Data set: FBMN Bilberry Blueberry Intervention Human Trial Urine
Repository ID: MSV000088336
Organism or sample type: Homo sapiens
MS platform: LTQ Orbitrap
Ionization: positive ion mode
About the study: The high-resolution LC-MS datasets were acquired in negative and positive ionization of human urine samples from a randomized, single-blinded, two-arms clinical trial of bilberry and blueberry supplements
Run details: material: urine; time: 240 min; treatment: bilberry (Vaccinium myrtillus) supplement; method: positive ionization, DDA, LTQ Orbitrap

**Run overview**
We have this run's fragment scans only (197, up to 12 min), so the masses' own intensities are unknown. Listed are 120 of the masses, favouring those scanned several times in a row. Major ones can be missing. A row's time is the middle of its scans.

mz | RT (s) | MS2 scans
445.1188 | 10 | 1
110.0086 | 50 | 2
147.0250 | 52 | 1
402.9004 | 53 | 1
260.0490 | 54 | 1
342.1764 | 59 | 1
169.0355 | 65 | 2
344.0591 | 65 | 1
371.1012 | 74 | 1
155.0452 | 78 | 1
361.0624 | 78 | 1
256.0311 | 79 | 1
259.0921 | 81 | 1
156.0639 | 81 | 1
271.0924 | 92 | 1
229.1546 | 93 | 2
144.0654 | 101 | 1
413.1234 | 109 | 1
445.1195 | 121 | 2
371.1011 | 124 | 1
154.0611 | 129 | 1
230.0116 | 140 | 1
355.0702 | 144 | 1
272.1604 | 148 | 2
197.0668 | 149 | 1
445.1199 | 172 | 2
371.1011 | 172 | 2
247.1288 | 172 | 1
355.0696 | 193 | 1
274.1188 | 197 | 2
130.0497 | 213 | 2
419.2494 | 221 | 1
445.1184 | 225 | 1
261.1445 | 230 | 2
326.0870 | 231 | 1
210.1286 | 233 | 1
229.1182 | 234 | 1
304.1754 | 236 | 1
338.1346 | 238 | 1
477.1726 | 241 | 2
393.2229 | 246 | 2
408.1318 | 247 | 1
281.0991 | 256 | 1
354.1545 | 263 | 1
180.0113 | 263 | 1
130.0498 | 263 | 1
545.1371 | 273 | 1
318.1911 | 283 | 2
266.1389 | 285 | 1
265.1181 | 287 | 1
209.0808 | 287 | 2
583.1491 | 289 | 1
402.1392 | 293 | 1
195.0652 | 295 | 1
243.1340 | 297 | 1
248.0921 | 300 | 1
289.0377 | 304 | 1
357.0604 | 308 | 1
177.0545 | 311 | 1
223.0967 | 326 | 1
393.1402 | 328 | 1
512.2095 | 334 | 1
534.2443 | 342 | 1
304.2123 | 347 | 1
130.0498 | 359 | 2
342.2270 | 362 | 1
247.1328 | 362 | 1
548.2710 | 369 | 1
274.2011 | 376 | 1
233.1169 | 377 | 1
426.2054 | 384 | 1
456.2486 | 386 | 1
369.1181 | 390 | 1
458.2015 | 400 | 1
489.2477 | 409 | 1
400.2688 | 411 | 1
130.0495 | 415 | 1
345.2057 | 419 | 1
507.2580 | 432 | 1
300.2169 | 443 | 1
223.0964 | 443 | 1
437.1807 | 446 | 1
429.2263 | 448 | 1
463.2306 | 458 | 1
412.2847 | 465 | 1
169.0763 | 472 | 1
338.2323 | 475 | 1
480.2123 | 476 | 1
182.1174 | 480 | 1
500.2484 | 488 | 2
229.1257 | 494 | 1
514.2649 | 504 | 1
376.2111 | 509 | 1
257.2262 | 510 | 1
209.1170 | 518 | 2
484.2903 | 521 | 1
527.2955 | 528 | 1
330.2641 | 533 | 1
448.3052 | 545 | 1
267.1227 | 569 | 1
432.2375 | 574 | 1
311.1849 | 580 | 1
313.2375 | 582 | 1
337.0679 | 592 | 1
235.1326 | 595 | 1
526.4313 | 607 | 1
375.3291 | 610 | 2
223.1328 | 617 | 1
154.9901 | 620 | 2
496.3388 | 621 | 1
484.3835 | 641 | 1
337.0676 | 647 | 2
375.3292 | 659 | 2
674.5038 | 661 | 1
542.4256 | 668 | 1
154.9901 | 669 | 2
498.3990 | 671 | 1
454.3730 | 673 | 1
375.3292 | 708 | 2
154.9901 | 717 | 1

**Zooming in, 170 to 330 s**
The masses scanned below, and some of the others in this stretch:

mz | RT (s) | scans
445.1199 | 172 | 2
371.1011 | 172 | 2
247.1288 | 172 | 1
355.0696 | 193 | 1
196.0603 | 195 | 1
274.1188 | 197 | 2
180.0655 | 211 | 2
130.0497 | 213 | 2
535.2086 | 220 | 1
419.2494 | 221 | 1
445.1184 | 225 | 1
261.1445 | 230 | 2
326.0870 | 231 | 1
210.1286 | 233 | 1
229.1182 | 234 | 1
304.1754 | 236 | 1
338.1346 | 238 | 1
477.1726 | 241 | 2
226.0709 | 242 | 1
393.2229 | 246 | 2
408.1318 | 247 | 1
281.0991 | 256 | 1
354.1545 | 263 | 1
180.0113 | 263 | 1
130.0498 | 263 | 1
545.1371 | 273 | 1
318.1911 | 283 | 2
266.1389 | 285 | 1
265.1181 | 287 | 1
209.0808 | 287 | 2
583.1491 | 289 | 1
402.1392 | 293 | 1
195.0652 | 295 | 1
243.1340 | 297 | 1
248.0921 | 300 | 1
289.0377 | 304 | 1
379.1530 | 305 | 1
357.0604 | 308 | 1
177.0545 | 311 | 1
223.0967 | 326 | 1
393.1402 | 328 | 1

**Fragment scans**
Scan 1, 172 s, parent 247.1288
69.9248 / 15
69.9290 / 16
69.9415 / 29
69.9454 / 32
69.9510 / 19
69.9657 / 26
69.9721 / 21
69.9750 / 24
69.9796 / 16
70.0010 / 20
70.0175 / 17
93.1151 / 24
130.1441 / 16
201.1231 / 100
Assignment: Best ion formula, uncertain: C10H19N2O5+. This scan alone may not settle the call. Much of the strong signal is not assigned to this ion.

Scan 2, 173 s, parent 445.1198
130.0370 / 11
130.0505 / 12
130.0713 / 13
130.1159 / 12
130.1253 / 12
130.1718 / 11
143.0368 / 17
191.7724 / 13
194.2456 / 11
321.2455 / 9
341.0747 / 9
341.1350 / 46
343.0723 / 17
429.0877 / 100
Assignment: Likely siloxane background ion. This scan alone may not settle the call.

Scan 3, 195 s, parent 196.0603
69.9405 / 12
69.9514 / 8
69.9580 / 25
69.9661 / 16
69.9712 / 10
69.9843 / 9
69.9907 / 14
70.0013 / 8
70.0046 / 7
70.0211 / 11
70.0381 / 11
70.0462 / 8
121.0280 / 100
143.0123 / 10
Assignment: Composition C9H10NO4+; not identified further.
Peak assignments:
121.0280 C7H5O2+

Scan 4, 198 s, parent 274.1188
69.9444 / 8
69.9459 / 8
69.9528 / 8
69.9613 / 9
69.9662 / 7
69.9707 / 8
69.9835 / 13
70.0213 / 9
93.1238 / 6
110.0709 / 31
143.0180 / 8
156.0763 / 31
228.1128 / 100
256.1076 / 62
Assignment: C14H16N3O3+; most likely C14H15N3O3 as [M+H]+. No structure assigned. This scan alone may not settle the call.
Peak assignments:
256.1076 C14H14N3O2+
228.1128 C13H14N3O+
156.0763 C6H10N3O2+
110.0709 C5H8N3+

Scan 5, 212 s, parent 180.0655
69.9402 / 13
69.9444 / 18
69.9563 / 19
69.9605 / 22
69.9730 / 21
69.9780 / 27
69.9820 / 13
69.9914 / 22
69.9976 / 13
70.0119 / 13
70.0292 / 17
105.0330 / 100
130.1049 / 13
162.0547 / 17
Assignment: [M+H]+ of C9H9NO3; probably Hippuric acid, O=C(O)CNC(=O)c1ccccc1 or a near isomer. Much of the strong signal is not assigned to this ion.

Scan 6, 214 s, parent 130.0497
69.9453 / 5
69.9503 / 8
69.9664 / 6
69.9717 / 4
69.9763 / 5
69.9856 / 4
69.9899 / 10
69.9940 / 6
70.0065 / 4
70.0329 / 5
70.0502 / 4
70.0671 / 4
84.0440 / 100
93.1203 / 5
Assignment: C5H8NO3+; most likely C5H7NO3 as [M+H]+. No structure assigned.
Peak assignments:
84.0440 C4H6NO+

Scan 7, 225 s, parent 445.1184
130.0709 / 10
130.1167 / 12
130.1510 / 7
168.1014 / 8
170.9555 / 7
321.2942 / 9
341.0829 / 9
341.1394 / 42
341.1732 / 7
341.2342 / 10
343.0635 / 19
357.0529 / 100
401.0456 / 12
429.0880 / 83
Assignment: Best ion formula, uncertain: C22H23Cl2N4O2+.

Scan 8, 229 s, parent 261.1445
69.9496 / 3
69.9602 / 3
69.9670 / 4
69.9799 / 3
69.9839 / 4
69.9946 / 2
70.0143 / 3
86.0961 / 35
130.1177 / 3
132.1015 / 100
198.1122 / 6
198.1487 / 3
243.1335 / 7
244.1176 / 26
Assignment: Tentatively 2-[[(4S)-4-amino-4-carboxybutanoyl]amino]hexanoic acid, CCCCC(NC(=O)CCC(N)C(=O)O)C(=O)O or a related isomer (C11H20N2O5, [M+H]+).
Peak assignments:
244.1176 C11H18NO5+
243.1335 C11H19N2O4+
198.1122 C10H16NO3+
132.1015 C6H14NO2+
86.0961 C5H12N+

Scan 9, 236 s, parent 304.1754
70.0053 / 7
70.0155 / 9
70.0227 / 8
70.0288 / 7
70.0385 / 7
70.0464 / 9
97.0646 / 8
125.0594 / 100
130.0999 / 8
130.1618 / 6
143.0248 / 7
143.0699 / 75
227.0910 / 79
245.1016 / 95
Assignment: Composition C14H26NO6+; not identified further.
Peak assignments:
245.1016 C11H17O6+
227.0910 C11H15O5+
143.0699 C7H11O3+
125.0594 C7H9O2+
97.0646 C6H9O+
70.0288 C3H4NO+

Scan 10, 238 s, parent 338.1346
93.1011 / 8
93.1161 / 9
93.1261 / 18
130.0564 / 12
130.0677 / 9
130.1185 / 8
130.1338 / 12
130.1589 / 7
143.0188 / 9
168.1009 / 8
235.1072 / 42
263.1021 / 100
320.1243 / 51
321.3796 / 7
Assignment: C15H20N3O6+; most likely C15H19N3O6 as [M+H]+. No structure assigned.
Peak assignments:
320.1243 C15H18N3O5+
263.1021 C13H15N2O4+
235.1072 C12H15N2O3+
168.1009 C9H14NO2+

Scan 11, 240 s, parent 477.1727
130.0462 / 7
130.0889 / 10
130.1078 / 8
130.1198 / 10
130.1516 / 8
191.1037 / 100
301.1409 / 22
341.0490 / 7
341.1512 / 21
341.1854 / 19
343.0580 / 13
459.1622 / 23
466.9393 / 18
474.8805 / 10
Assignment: Best ion formula, uncertain: C22H30NaO10+.
Peak assignments:
459.1622 C22H28NaO9+
341.0490 C14H13O10+
301.1409 C16H22NaO4+
191.1037 C10H16NaO2+

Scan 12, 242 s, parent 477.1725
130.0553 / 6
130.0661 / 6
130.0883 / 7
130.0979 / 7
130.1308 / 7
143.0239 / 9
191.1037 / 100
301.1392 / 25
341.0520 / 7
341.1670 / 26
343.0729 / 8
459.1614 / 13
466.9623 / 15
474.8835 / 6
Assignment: Best ion formula, uncertain: C22H30NaO10+. This scan alone may not settle the call.
Peak assignments:
459.1614 C22H28NaO9+
191.1037 C10H16NaO2+

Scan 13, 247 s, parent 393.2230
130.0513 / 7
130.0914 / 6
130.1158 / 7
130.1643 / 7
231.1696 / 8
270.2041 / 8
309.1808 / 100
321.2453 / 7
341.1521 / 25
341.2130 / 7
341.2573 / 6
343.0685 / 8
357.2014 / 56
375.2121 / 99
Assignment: Precursor loses H2O to 375.2121, 2 H2O to 357.2014. Formula candidates: C17H33N2O8+, score 0.91. The first would be C17H32N2O8 as [M+H]+. Under C17H33N2O8+: assigned ions: 375.2121 C17H31N2O7+, 357.2014 C17H29N2O6+, 309.1808 C16H25N2O4+, 231.1696 C11H23N2O3+. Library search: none.

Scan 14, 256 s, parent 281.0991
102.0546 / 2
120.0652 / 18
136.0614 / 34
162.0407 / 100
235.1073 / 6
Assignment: [M+H]+ of C10H12N6O4; best candidate, uncertain: 3-hydroxy-2-(7H-purin-6-ylcarbamoylamino)butanoic acid, CC(O)C(NC(=O)Nc1ncnc2nc[nH]c12)C(=O)O.
Peak assignments:
162.0407 C6H4N5O+
136.0614 C5H6N5+
120.0652 C4H10NO3+
Chance of each structure for C10H12N6O4 [M+H]+:
3-hydroxy-2-(7H-purin-6-ylcarbamoylamino)butanoic acid, CC(O)C(NC(=O)Nc1ncnc2nc[nH]c12)C(=O)O (65%)
not listed (35%)

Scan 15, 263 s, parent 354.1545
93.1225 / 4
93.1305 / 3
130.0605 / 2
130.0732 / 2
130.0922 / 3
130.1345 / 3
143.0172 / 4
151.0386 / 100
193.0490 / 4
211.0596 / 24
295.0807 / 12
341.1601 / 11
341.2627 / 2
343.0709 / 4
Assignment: Best ion formula, uncertain: C17H24NO7+. This scan alone may not settle the call.
Peak assignments:
295.0807 C14H15O7+
211.0596 C10H11O5+
151.0386 C8H7O3+

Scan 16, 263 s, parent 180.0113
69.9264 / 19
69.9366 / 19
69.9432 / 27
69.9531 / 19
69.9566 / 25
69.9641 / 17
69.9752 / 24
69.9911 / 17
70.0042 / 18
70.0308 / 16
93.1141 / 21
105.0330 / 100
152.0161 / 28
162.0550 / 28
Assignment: Best ion formula, uncertain: C8H6NO2S+. Possibly formed in the source. Much of the strong signal is not assigned to this ion.

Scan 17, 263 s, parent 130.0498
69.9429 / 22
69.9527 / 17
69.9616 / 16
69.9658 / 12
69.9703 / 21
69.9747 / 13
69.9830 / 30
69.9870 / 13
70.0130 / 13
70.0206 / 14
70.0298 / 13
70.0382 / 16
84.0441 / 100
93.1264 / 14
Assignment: C5H8NO3+; most likely C5H7NO3 as [M+H]+. No structure assigned. Much of the strong signal is not assigned to this ion.

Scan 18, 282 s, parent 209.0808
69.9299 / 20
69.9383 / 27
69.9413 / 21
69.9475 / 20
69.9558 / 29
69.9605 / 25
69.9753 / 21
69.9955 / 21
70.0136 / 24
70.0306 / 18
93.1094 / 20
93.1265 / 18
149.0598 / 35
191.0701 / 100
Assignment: Composition C11H13O4+; not identified further. Much of the strong signal is not assigned to this ion.

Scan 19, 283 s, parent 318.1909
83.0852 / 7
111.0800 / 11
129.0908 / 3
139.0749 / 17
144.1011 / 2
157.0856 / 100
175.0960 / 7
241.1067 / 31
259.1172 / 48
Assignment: Composition C15H28NO6+; not identified further.
Peak assignments:
259.1172 C12H19O6+
241.1067 C12H17O5+
175.0960 C8H15O4+
157.0856 C8H13O3+
139.0749 C8H11O2+
111.0800 C7H11O+
83.0852 C6H11+

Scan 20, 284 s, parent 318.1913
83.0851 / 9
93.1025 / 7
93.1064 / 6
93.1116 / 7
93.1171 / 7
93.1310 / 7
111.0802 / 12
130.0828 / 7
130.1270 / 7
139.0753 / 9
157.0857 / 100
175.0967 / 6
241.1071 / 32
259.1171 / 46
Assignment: Composition C15H28NO6+; not identified further.
Peak assignments:
259.1171 C12H19O6+
241.1071 C12H17O5+
175.0967 C8H15O4+
157.0857 C8H13O3+
139.0753 C8H11O2+
111.0802 C7H11O+
83.0851 C6H11+

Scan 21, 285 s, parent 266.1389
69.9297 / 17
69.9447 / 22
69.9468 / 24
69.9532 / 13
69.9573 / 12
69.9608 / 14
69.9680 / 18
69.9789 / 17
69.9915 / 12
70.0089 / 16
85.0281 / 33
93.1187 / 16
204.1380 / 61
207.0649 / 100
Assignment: Best ion formula, uncertain: C14H20NO4+. Much of the strong signal is not assigned to this ion.

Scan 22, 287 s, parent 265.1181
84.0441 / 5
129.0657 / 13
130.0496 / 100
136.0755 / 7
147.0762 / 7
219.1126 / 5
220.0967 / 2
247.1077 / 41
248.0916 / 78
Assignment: Level 2: Phenylacetylglutamine | C13H16N2O4 | [M+H]+ | C(CC(N)=O)C(NC(=O)Cc1ccccc1)C(=O)O Stereochemistry is not determined.
Peak assignments:
248.0916 C13H14NO4+
247.1077 C13H15N2O3+
147.0762 C5H11N2O3+
136.0755 C8H10NO+
130.0496 C5H8NO3+
129.0657 C5H9N2O2+
84.0441 C4H6NO+

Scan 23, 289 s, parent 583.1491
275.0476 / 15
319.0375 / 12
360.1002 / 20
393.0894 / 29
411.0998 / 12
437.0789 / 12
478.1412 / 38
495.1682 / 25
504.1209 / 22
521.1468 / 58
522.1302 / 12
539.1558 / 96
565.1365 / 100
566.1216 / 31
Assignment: The ion is best explained as C28H20FN8O6+.
Peak assignments:
566.1216 C28H17FN7O6+
565.1365 C28H18FN8O5+
539.1558 C27H20FN8O4+
522.1302 C27H17FN7O4+
521.1468 C27H18FN8O3+
504.1209 C27H15FN7O3+
495.1682 C26H20FN8O2+
478.1412 C26H17FN7O2+
411.0998 C22H12FN6O2+

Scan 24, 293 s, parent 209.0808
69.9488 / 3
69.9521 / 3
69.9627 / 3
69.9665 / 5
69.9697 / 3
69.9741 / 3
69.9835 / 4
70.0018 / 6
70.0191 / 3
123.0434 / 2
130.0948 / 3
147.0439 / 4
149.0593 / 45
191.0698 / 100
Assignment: C11H13O4+; most likely C11H12O4 as [M+H]+. No structure assigned.
Peak assignments:
191.0698 C11H11O3+
149.0593 C9H9O2+
147.0439 C9H7O2+

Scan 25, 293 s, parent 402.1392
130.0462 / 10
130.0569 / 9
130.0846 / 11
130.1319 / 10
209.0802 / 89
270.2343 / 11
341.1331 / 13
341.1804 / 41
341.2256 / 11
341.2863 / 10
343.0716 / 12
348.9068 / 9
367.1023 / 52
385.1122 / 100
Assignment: Best ion formula, uncertain: C17H24NO10+.
Peak assignments:
385.1122 C17H21O10+
367.1023 C17H19O9+
209.0802 C11H13O4+

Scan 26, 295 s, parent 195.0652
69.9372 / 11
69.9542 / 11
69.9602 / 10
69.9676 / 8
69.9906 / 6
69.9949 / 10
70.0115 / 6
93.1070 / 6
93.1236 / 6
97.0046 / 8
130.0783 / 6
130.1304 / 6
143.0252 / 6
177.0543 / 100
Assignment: C10H11O4+; most likely C10H10O4 as [M+H]+. No structure assigned.
Peak assignments:
177.0543 C10H9O3+

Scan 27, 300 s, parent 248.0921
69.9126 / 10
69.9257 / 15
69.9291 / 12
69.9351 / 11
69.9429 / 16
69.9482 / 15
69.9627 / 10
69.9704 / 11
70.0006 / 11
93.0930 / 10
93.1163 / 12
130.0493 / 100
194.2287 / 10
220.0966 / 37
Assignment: Precursor loses CO to 220.0966. No formula scored well. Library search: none.

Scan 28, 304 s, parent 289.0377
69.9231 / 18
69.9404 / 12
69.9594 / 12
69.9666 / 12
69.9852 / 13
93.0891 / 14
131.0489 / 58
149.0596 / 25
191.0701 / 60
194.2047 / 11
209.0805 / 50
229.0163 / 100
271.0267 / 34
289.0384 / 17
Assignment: Best ion formula, uncertain: C11H13O7S+.
Peak assignments:
289.0384 C11H13O7S+ (precursor)
271.0267 C11H11O6S+
229.0163 C9H9O5S+
209.0805 C11H13O4+
191.0701 C11H11O3+
149.0596 C9H9O2+
131.0489 C9H7O+

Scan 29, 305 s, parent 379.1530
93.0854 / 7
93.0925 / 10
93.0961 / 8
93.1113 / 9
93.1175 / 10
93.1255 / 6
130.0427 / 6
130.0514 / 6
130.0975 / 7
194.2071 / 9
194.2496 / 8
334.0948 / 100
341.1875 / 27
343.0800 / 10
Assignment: Precursor loses C2H7N to 334.0948. No formula scored well. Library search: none.

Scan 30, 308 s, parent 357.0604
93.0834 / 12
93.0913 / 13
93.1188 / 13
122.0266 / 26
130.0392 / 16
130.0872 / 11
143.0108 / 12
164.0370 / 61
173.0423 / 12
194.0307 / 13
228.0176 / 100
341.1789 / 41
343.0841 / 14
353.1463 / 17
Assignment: Precursor loses C5H7NO3 to 228.0176. No formula scored well. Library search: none.

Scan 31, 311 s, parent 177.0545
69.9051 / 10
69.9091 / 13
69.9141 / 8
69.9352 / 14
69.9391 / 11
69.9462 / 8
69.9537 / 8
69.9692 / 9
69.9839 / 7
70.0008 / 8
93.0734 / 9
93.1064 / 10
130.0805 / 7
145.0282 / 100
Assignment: C10H9O3+; most likely C10H8O3 as [M+H]+. No structure assigned.
Peak assignments:
145.0282 C9H5O2+

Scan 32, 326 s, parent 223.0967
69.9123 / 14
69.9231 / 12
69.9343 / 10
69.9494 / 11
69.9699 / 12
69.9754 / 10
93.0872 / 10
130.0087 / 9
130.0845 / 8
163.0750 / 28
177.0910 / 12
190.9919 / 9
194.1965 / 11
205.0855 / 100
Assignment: Composition C12H15O4+; not identified further.
Peak assignments:
205.0855 C12H13O3+
177.0910 C11H13O2+
163.0750 C10H11O2+

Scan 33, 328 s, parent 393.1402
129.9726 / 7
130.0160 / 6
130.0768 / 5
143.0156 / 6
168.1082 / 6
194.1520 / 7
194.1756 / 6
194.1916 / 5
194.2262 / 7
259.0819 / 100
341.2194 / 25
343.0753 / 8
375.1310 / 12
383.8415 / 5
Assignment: Best ion formula, uncertain: C17H21N4O7+. Likely class: Pteridines and derivatives.
Peak assignments:
259.0819 C12H11N4O3+
Chance of each structure for C17H20N4O7 [M+H]+:
Riboflavol, Cc1cc2nc3c(=O)n(O)c(=O)nc-3n(CC(O)C(O)C(O)CO)c2cc1C (21%)
Cc1cc2nc3c(=O)[nH]c(=O)nc-3n(CC(O)C(O)C(O)CO)c2cc1CO (18%)
COc1cc2c(cc1C)nc1c(=O)[nH]c(=O)nc-1n2CC(O)C(O)C(O)CO (6%)
not listed (55%)

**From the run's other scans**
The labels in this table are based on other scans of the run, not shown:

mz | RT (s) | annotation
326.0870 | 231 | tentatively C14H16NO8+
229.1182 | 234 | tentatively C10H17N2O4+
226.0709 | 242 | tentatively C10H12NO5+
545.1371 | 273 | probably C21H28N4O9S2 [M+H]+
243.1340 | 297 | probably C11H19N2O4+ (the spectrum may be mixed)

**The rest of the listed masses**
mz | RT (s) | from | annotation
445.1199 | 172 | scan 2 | probably a siloxane background ion
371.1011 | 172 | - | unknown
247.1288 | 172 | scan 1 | tentatively C10H19N2O5+ (the spectrum may be mixed)
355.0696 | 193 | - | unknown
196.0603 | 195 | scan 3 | C9H10NO4+
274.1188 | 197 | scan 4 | probably C14H15N3O3 [M+H]+
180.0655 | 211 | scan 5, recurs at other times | likely Hippuric acid or an isomer, C9H9NO3 [M+H]+ (the spectrum may be mixed) (perhaps background, or a peak's tail)
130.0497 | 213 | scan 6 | probably C5H7NO3 [M+H]+
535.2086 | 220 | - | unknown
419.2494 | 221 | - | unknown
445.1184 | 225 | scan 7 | tentatively C22H23Cl2N4O2+
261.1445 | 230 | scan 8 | tentatively 2-[[(4S)-4-amino-4-carboxybutanoyl]amino]hexanoic acid or an isomer, C11H20N2O5 [M+H]+
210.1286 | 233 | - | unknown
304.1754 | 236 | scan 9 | C14H26NO6+
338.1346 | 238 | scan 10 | probably C15H19N3O6 [M+H]+
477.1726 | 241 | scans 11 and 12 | tentatively C22H30NaO10+
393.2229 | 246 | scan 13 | unknown
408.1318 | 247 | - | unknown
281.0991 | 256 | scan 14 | tentatively 3-hydroxy-2-(7H-purin-6-ylcarbamoylamino)butanoic acid, C10H12N6O4 [M+H]+
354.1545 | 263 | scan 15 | tentatively C17H24NO7+
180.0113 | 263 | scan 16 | tentatively C8H6NO2S+ (the spectrum may be mixed)
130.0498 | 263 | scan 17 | probably C5H7NO3 [M+H]+ (the spectrum may be mixed)
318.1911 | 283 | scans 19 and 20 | C15H28NO6+
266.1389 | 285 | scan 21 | tentatively C14H20NO4+ (the spectrum may be mixed)
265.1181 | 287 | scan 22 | putatively Phenylacetylglutamine, C13H16N2O4 [M+H]+
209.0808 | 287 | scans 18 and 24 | probably C11H12O4 [M+H]+
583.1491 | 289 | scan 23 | C28H20FN8O6+
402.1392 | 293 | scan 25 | tentatively C17H24NO10+
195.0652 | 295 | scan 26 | probably C10H10O4 [M+H]+
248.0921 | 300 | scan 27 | unknown
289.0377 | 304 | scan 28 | tentatively C11H13O7S+
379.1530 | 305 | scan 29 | unknown
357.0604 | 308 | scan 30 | unknown
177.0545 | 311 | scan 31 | probably C10H8O3 [M+H]+
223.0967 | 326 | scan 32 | C12H15O4+
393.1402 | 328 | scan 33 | tentatively C17H21N4O7+